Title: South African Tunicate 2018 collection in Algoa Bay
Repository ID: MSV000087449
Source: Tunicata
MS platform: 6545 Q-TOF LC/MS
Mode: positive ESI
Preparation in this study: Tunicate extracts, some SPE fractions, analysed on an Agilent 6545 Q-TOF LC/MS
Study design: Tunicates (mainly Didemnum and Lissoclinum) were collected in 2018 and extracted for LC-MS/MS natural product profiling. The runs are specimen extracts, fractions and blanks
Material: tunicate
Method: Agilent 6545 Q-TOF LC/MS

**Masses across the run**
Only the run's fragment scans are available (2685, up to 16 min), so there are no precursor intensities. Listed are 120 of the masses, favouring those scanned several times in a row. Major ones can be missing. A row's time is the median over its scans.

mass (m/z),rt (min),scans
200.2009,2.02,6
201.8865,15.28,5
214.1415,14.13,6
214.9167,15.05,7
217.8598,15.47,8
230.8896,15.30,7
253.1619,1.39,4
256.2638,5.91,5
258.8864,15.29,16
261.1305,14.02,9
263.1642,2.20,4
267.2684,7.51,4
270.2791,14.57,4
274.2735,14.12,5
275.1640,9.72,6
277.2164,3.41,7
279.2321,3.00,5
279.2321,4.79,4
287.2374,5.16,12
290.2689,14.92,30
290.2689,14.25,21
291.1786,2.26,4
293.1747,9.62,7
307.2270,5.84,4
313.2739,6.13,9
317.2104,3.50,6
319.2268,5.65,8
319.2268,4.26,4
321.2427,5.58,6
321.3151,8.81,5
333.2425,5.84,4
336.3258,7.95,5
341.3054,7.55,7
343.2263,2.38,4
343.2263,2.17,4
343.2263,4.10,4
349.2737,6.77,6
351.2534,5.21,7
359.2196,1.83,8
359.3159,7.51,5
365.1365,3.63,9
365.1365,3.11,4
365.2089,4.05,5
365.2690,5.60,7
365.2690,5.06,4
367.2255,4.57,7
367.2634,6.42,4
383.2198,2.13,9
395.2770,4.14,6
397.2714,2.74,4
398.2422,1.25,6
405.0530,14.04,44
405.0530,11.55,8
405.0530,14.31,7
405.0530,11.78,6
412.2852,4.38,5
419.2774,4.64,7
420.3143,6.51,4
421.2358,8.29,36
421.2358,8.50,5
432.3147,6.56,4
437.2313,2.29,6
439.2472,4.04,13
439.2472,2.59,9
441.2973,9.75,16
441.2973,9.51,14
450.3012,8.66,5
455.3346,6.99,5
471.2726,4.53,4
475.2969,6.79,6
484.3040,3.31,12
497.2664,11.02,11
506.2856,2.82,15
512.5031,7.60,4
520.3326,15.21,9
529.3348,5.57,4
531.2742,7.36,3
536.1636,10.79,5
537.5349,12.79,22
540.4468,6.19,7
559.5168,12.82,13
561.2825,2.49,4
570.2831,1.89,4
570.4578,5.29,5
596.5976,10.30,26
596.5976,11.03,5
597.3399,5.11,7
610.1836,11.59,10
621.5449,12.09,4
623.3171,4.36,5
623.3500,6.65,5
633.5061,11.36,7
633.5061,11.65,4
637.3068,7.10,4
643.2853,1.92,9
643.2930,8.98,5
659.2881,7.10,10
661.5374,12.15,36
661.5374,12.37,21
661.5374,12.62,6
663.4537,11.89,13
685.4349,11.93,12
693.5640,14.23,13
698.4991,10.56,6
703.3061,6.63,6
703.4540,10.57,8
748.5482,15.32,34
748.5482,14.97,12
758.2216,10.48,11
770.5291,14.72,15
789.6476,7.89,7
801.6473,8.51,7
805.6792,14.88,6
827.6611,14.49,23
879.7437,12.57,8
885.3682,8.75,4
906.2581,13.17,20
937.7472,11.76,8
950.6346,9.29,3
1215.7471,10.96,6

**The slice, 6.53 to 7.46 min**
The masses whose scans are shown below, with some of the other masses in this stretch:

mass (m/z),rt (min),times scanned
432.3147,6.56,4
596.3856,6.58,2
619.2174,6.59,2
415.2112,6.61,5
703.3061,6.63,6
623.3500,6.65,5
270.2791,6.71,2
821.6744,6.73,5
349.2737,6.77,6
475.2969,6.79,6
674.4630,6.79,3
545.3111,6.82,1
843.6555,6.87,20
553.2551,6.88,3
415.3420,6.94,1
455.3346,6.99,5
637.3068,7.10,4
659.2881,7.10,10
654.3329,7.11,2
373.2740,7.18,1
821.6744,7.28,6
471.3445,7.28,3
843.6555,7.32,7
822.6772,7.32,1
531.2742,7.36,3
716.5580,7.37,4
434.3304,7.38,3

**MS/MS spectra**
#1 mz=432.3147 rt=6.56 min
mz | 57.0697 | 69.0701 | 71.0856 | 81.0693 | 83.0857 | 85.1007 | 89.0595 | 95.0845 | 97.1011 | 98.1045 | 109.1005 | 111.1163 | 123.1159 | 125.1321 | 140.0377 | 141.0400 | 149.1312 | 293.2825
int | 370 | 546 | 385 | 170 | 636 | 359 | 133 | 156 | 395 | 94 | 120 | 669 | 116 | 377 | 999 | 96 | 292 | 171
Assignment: Tentative formulas, best first: C23H46NO4S+, score 0.68. Top candidate: [M+H]+ of C23H45NO4S. If C23H46NO4S+: assigned product ions: 140.0377 C3H10NO3S+, 111.1163 C8H15+. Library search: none.

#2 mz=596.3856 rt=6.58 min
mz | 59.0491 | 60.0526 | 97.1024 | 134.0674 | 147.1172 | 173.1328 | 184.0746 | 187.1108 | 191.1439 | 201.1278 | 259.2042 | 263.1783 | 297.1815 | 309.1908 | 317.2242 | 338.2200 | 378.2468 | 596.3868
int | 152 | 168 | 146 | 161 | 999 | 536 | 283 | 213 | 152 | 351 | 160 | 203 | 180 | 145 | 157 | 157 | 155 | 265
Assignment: Small ions: 173.1328 C13H17+, 147.1172 C11H15+, 59.0491 C3H7O+. No formula scored well. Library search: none.

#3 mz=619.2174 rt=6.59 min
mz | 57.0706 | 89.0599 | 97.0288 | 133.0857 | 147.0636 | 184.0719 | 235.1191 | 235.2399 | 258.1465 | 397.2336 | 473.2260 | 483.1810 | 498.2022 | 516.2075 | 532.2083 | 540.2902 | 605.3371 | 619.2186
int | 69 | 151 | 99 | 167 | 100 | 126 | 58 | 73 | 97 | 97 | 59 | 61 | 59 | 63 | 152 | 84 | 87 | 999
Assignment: Small ions: 97.0288 C5H5O2+, 89.0599 C4H9O2+, 57.0706 C4H9+. Often a marker: 89.0599 (polyethylene glycol unit); isomers are possible. No formula scored well. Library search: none.

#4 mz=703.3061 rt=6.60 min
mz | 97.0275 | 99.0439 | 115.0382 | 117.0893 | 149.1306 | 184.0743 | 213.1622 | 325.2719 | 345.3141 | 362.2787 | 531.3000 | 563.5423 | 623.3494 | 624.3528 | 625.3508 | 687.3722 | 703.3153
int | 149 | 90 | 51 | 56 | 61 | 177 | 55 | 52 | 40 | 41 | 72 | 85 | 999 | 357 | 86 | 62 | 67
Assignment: Mass differences fit SO3 to 623.3494. Small ions: 115.0382 C5H7O3+. No formula scored well. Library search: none.

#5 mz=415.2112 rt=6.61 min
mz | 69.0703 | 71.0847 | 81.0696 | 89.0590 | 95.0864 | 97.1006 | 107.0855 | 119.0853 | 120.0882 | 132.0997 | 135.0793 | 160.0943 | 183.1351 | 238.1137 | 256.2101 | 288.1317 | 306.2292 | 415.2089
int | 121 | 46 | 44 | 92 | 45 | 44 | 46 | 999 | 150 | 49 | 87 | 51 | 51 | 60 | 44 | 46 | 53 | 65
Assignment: Composition C24H31O6+; not identified further. (p = 0.95).
Candidates for C24H30O6 [M+H]+, with the chance of each:
  18% Austinoneol, C=C1C2(C)CC3=C(C)C4(C=CC(=O)OC4(C)C)CCC3(C)C1(C(=O)OC)C(=O)C2O
  6% Dimethyldibenzylidene sorbitol, Cc1ccc(C2OC3COC(c4ccc(C)c(C)c4)OC3C(C(O)CO)O2)cc1C
  4% CCc1ccc(C2OC3COC(c4ccc(CC)cc4)OC3C(C(O)CO)O2)cc1
  72% none of these

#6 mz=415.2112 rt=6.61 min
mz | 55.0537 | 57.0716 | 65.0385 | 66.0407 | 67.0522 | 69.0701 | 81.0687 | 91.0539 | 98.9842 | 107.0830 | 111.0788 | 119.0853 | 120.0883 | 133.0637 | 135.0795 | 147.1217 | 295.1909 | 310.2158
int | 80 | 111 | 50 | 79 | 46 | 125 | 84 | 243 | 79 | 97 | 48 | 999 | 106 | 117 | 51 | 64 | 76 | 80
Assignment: Fragment formulas: 295.1909 C17H27O4+, 133.0637 C9H9O+, 119.0853 C9H11+, 91.0539 C7H7+, 69.0701 C5H9+, 55.0537 C4H7+. Composition C24H31O6+; not identified further. (p = 0.92)

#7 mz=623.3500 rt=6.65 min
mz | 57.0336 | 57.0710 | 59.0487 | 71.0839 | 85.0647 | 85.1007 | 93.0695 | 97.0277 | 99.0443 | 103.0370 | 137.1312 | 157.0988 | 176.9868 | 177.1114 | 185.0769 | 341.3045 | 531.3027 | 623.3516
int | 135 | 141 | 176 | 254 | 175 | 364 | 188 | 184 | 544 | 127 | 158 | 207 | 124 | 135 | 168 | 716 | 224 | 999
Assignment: Small ions: 99.0443 C5H7O2+, 93.0695 C7H9+, 85.1007 C6H13+, 59.0487 C3H7O+, 57.0336 C3H5O+. No formula scored well. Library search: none.

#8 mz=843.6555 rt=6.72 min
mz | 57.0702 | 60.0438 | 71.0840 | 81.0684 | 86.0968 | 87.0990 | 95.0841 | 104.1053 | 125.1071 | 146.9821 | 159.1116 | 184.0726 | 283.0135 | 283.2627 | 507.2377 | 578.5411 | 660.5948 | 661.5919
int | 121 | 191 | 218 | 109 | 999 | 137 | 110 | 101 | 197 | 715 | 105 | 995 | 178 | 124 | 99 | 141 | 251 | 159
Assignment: Composition C45H93N2NaO8P+; not identified further. (p = 0.96) Class: Glycerophospholipids. Another ion of the same compound would help confirm this.

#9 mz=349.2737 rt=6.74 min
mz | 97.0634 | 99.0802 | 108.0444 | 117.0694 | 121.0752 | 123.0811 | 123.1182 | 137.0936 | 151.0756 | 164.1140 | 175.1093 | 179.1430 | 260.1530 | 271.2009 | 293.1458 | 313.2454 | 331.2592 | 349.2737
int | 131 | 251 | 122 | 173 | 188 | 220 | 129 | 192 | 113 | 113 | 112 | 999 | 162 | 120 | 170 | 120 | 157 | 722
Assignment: Assigned ions: 179.1430 C12H19O+, 123.0811 C8H11O+, 99.0802 C6H11O+. Composition C22H37O3+; not identified further.

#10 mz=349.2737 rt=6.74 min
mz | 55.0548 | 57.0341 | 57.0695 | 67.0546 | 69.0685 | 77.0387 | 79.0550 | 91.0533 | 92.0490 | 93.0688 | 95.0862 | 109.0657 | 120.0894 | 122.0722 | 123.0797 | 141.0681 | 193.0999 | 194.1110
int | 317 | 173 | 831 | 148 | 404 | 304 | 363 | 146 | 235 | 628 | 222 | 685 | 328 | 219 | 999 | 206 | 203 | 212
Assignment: Assigned product ions: 123.0797 C8H11O+, 109.0657 C7H9O+, 57.0695 C4H9+. Composition C22H37O3+; not identified further. (p = 0.96)

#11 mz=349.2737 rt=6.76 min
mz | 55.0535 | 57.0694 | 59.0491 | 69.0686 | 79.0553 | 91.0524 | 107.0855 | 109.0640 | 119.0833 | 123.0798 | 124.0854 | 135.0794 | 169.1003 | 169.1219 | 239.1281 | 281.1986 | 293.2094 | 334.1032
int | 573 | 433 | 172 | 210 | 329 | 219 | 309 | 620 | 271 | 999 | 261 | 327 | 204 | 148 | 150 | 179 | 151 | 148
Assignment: Assigned product ions: 135.0794 C9H11O+, 123.0798 C8H11O+, 109.0640 C7H9O+, 107.0855 C8H11+, 57.0694 C4H9+, 55.0535 C4H7+. Composition C22H37O3+; not identified further. (p = 0.99).
Candidates for C22H36O3 [M+H]+, with the chance of each:
  13% 12,15-Epoxy-13,14-dimethyleicosa-10,12,14-trienoic acid, CCCCCc1oc(C=CCCCCCCCCC(=O)O)c(C)c1C
  8% CCCC=Cc1oc(CCCCCCCCCCC(=O)O)c(C)c1C
  79% none of these

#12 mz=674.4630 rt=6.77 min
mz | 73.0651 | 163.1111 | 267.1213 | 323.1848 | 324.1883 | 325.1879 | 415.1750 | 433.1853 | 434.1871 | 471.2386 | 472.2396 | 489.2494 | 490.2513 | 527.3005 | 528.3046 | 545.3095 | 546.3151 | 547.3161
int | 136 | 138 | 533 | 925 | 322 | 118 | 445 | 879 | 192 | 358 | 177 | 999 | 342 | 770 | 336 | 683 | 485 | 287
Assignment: Fragment formulas: 545.3095 C31H45O8+, 489.2494 C27H37O8+, 433.1853 C23H29O8+, 323.1848 C18H27O5+, 267.1213 C14H19O5+, 163.1111 C11H15O+. Composition C39H64NO8+; not identified further. (p = 0.94) Class: Benzene and substituted derivatives.

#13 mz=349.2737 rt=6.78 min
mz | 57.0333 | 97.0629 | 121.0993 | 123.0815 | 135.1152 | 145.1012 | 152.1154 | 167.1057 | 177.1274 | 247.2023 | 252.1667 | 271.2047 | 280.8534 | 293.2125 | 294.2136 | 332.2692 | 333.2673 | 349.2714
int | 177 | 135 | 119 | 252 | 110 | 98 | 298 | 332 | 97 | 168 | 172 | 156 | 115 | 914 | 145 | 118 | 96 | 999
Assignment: Assigned product ions: 293.2125 C18H29O3+, 271.2047 C19H27O+, 177.1274 C12H17O+, 167.1057 C10H15O2+, 145.1012 C11H13+, 57.0333 C3H5O+. Composition C22H37O3+; not identified further. (p = 0.93)

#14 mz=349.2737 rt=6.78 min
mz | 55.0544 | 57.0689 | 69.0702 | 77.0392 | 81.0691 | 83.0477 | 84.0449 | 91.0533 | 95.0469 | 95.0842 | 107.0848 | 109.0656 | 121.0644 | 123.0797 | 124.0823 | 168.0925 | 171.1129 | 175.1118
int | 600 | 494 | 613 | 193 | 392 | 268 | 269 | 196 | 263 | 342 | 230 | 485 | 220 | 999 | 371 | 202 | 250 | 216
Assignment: Fragment formulas: 123.0797 C8H11O+, 109.0656 C7H9O+, 81.0691 C6H9+, 69.0702 C5H9+, 57.0689 C4H9+, 55.0544 C4H7+. Composition C22H37O3+; not identified further. (p = 0.97)

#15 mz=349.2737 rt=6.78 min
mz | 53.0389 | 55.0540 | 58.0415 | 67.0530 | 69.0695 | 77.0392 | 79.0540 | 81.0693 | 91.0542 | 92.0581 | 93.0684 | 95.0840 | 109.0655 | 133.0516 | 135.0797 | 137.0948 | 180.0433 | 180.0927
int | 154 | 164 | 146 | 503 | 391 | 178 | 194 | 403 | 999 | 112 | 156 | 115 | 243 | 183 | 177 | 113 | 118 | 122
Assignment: Fragment formulas: 91.0542 C7H7+, 81.0693 C6H9+. Composition C22H37O3+; not identified further. (p = 0.97)

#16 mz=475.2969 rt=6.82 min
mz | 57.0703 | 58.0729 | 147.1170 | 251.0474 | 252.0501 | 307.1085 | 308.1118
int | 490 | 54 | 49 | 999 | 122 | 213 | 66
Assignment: Assigned product ions: 251.0474 C12H12O4P+, 57.0703 C4H9+. Likely formula C28H43O4P ([M+H]+, ion C28H44O4P+). (p = 0.95).
Candidates for C28H43O4P [M+H]+, with the chance of each:
  40% bis(2,4-ditert-butylphenyl) hydrogen phosphate, CC(C)(C)c1ccc(OP(=O)(O)Oc2ccc(C(C)(C)C)cc2C(C)(C)C)c(C(C)(C)C)c1
  12% CC(C)(C)CC(C)(C)c1ccc(OP(=O)(O)Oc2ccc(C(C)(C)CC(C)(C)C)cc2)cc1
  6% bis(2,6-ditert-butylphenyl) hydrogen phosphate, CC(C)(C)c1cccc(C(C)(C)C)c1OP(=O)(O)Oc1c(C(C)(C)C)cccc1C(C)(C)C
  4% bis(4-tert-butylphenyl) 2-ethylhexyl phosphate, CCCCC(CC)COP(=O)(Oc1ccc(C(C)(C)C)cc1)Oc1ccc(C(C)(C)C)cc1
  3% bis(3,5-ditert-butylphenyl) hydrogen phosphate, CC(C)(C)c1cc(OP(=O)(O)Oc2cc(C(C)(C)C)cc(C(C)(C)C)c2)cc(C(C)(C)C)c1
  35% none of these

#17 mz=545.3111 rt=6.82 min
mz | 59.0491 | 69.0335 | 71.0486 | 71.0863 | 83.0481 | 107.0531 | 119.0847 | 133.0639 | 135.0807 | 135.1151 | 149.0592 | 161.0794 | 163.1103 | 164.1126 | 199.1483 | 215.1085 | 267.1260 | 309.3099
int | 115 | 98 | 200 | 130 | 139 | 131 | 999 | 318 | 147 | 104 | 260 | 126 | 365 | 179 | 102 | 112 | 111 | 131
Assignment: Ion formula probably C31H45O8+. (p = 0.57)

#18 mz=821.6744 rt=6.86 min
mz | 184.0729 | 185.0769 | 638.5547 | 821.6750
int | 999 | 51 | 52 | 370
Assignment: Composition C45H94N2O8P+; not identified further. (p = 0.99)

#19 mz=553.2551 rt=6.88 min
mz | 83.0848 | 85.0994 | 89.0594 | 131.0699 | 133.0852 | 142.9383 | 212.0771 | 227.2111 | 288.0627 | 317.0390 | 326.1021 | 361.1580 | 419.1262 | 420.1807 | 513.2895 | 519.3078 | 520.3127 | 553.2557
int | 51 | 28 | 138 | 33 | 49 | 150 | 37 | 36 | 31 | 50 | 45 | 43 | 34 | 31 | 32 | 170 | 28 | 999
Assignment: Small ions: 89.0594 C4H9O2+, 83.0848 C6H11+. Often a marker: 89.0594 (polyethylene glycol unit); isomers are possible. No formula scored well. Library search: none.

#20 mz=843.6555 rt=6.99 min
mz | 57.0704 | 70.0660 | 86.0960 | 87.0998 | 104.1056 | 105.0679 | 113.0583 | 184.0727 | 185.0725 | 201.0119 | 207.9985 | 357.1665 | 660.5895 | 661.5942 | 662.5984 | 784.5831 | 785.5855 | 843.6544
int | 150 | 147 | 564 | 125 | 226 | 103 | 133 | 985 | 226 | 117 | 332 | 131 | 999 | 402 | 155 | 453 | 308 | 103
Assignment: Fragment formulas: 784.5831 C42H84NNaO8P+, 207.9985 C3H8NNaO6P+, 86.0960 C5H12N+, 70.0660 C4H8N+, 57.0704 C4H9+. Composition C45H93N2NaO8P+; not identified further. (p = 0.97)

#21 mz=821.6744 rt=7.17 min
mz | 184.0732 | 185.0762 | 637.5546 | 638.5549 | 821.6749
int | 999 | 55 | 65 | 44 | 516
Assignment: Assigned ions: 637.5546 C36H78O6P+, 184.0732 C5H15NO4P+. Composition C45H94N2O8P+; not identified further. (p = 0.99)

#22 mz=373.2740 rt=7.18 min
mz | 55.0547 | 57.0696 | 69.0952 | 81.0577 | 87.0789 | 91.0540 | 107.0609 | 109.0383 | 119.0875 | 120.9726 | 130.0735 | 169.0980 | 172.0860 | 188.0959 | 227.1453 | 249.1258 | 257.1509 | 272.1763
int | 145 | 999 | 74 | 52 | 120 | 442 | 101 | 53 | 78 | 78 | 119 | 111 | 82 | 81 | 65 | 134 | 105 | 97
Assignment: Peaks explained: 91.0540 C7H7+, 57.0696 C4H9+, 55.0547 C4H7+. Ion formula probably C24H37O3+. (p = 0.85)

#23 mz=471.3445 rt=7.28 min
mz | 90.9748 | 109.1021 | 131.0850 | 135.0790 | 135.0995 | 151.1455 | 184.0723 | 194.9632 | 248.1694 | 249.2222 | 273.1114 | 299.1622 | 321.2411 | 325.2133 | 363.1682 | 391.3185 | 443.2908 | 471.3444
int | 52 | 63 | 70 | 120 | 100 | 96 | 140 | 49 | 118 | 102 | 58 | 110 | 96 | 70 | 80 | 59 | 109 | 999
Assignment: Small ions: 131.0850 C10H11+. No formula scored well. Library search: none.

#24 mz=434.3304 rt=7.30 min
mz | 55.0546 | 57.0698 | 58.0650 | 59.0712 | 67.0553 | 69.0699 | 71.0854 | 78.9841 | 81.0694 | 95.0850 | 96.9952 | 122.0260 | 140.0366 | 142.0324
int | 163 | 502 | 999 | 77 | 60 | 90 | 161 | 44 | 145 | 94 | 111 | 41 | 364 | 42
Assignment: Small ions: 81.0694 C6H9+, 71.0854 C5H11+, 58.0650 C3H8N+, 57.0698 C4H9+, 55.0546 C4H7+. No formula scored well. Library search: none.

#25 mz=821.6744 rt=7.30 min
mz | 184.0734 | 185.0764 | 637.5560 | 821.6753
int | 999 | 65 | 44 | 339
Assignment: Fragments: 637.5560 C36H78O6P+, 184.0734 C5H15NO4P+. Likely formula C45H93N2O8P ([M+H]+, ion C45H94N2O8P+). (p = 0.83) Class: Glycerophospholipids.

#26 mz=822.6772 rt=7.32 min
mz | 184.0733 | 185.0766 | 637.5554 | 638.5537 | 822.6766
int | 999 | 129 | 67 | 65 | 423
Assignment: Likely formula C45H93N2O8P ([M+H]+, ion C45H94N2O8P+). What was isolated is the M+1 isotope of that ion. (p = 0.77)

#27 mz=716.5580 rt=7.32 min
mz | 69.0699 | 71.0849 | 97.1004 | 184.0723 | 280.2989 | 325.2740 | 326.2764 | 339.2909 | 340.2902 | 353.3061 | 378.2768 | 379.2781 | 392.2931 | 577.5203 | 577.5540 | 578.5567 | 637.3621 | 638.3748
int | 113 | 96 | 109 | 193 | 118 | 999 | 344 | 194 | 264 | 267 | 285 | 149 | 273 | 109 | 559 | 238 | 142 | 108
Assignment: Composition C40H79NO7P+; not identified further. (p = 0.99)

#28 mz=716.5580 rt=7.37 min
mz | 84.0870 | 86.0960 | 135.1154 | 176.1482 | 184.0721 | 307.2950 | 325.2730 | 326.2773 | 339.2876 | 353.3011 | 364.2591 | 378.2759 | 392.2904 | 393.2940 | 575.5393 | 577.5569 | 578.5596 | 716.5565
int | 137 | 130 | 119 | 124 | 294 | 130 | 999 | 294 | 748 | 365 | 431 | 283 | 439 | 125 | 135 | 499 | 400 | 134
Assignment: Fragment formulas: 577.5569 C38H73O3+, 392.2904 C20H43NO4P+, 378.2759 C19H41NO4P+, 364.2591 C18H39NO4P+, 339.2876 C21H39O3+, 325.2730 C20H37O3+. Composition C40H79NO7P+; not identified further. (p = 0.99)

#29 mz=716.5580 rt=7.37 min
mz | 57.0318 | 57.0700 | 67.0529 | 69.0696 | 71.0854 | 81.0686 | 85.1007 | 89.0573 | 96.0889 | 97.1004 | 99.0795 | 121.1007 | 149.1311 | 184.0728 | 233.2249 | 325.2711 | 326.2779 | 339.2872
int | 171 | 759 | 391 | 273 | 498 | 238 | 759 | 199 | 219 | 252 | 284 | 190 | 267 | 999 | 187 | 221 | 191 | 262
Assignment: Assigned ions: 184.0728 C5H15NO4P+, 57.0700 C4H9+. ether phosphatidylcholine; PC O-32:2; C40H78NO7P; [M+H]+.

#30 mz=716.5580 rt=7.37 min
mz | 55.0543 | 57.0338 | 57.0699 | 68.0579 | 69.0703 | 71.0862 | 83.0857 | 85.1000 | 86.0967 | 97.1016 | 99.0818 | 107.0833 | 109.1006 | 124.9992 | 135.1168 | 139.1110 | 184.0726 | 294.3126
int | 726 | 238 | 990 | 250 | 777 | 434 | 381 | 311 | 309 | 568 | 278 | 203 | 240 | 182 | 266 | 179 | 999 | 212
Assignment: Fragments: 184.0726 C5H15NO4P+, 69.0703 C5H9+, 57.0699 C4H9+. ether phosphatidylcholine; PC O-32:2; C40H78NO7P; [M+H]+. Sum composition; the individual chains are not resolved.

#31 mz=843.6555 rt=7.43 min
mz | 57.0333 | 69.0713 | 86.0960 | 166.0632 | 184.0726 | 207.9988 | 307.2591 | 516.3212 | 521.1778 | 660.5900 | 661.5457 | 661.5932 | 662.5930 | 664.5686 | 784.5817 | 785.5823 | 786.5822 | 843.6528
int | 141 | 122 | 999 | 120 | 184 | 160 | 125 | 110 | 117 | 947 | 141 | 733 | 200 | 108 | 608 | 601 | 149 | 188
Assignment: Mass differences fit C3H9N to 784.5817. Peaks explained: 784.5817 C42H84NNaO8P+, 207.9988 C3H8NNaO6P+, 86.0960 C5H12N+. Likely formula C45H93N2O8P ([M+Na]+, ion C45H93N2NaO8P+). (p = 0.80)

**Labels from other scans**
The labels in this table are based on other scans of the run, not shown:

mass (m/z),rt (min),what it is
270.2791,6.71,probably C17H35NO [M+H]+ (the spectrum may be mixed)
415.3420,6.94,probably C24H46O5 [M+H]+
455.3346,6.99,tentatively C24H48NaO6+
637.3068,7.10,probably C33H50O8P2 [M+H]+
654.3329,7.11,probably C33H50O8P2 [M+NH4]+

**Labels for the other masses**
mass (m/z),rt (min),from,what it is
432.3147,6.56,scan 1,not assigned
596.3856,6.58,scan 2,not assigned
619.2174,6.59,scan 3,not assigned
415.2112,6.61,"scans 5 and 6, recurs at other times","C24H31O6+ (perhaps background, or a peak's tail)"
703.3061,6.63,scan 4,not assigned
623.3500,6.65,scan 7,not assigned
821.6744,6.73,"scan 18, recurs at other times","C45H94N2O8P+ (perhaps background, or a peak's tail)"
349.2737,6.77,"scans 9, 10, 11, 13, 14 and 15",probably C22H37O3+
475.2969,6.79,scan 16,probably C28H43O4P [M+H]+
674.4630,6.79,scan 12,C39H64NO8+
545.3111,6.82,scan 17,tentatively C31H45O8+
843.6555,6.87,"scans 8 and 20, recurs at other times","probably C45H93N2NaO8P+ (perhaps background, or a peak's tail)"
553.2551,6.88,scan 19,not assigned
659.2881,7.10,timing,probably [M+Na]+ of the molecule that gives 637.3068 (C33H50O8P2)
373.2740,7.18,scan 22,tentatively C24H37O3+
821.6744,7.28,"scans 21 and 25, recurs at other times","probably C45H93N2O8P [M+H]+ (perhaps background, or a peak's tail)"
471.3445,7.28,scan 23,not assigned
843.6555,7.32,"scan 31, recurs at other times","probably C45H93N2O8P [M+Na]+ (perhaps background, or a peak's tail)"
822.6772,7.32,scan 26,perhaps an isotope peak of C45H94N2O8P+
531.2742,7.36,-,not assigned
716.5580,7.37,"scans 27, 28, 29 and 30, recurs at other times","PC O-32:2, C40H78NO7P [M+H]+ (perhaps background, or a peak's tail)"
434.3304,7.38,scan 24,not assigned

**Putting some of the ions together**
- At 7.10 min, 2 masses probably come from one molecule, C33H50O8P2: 637.3068 [M+H]+ and 659.2881 [M+Na]+.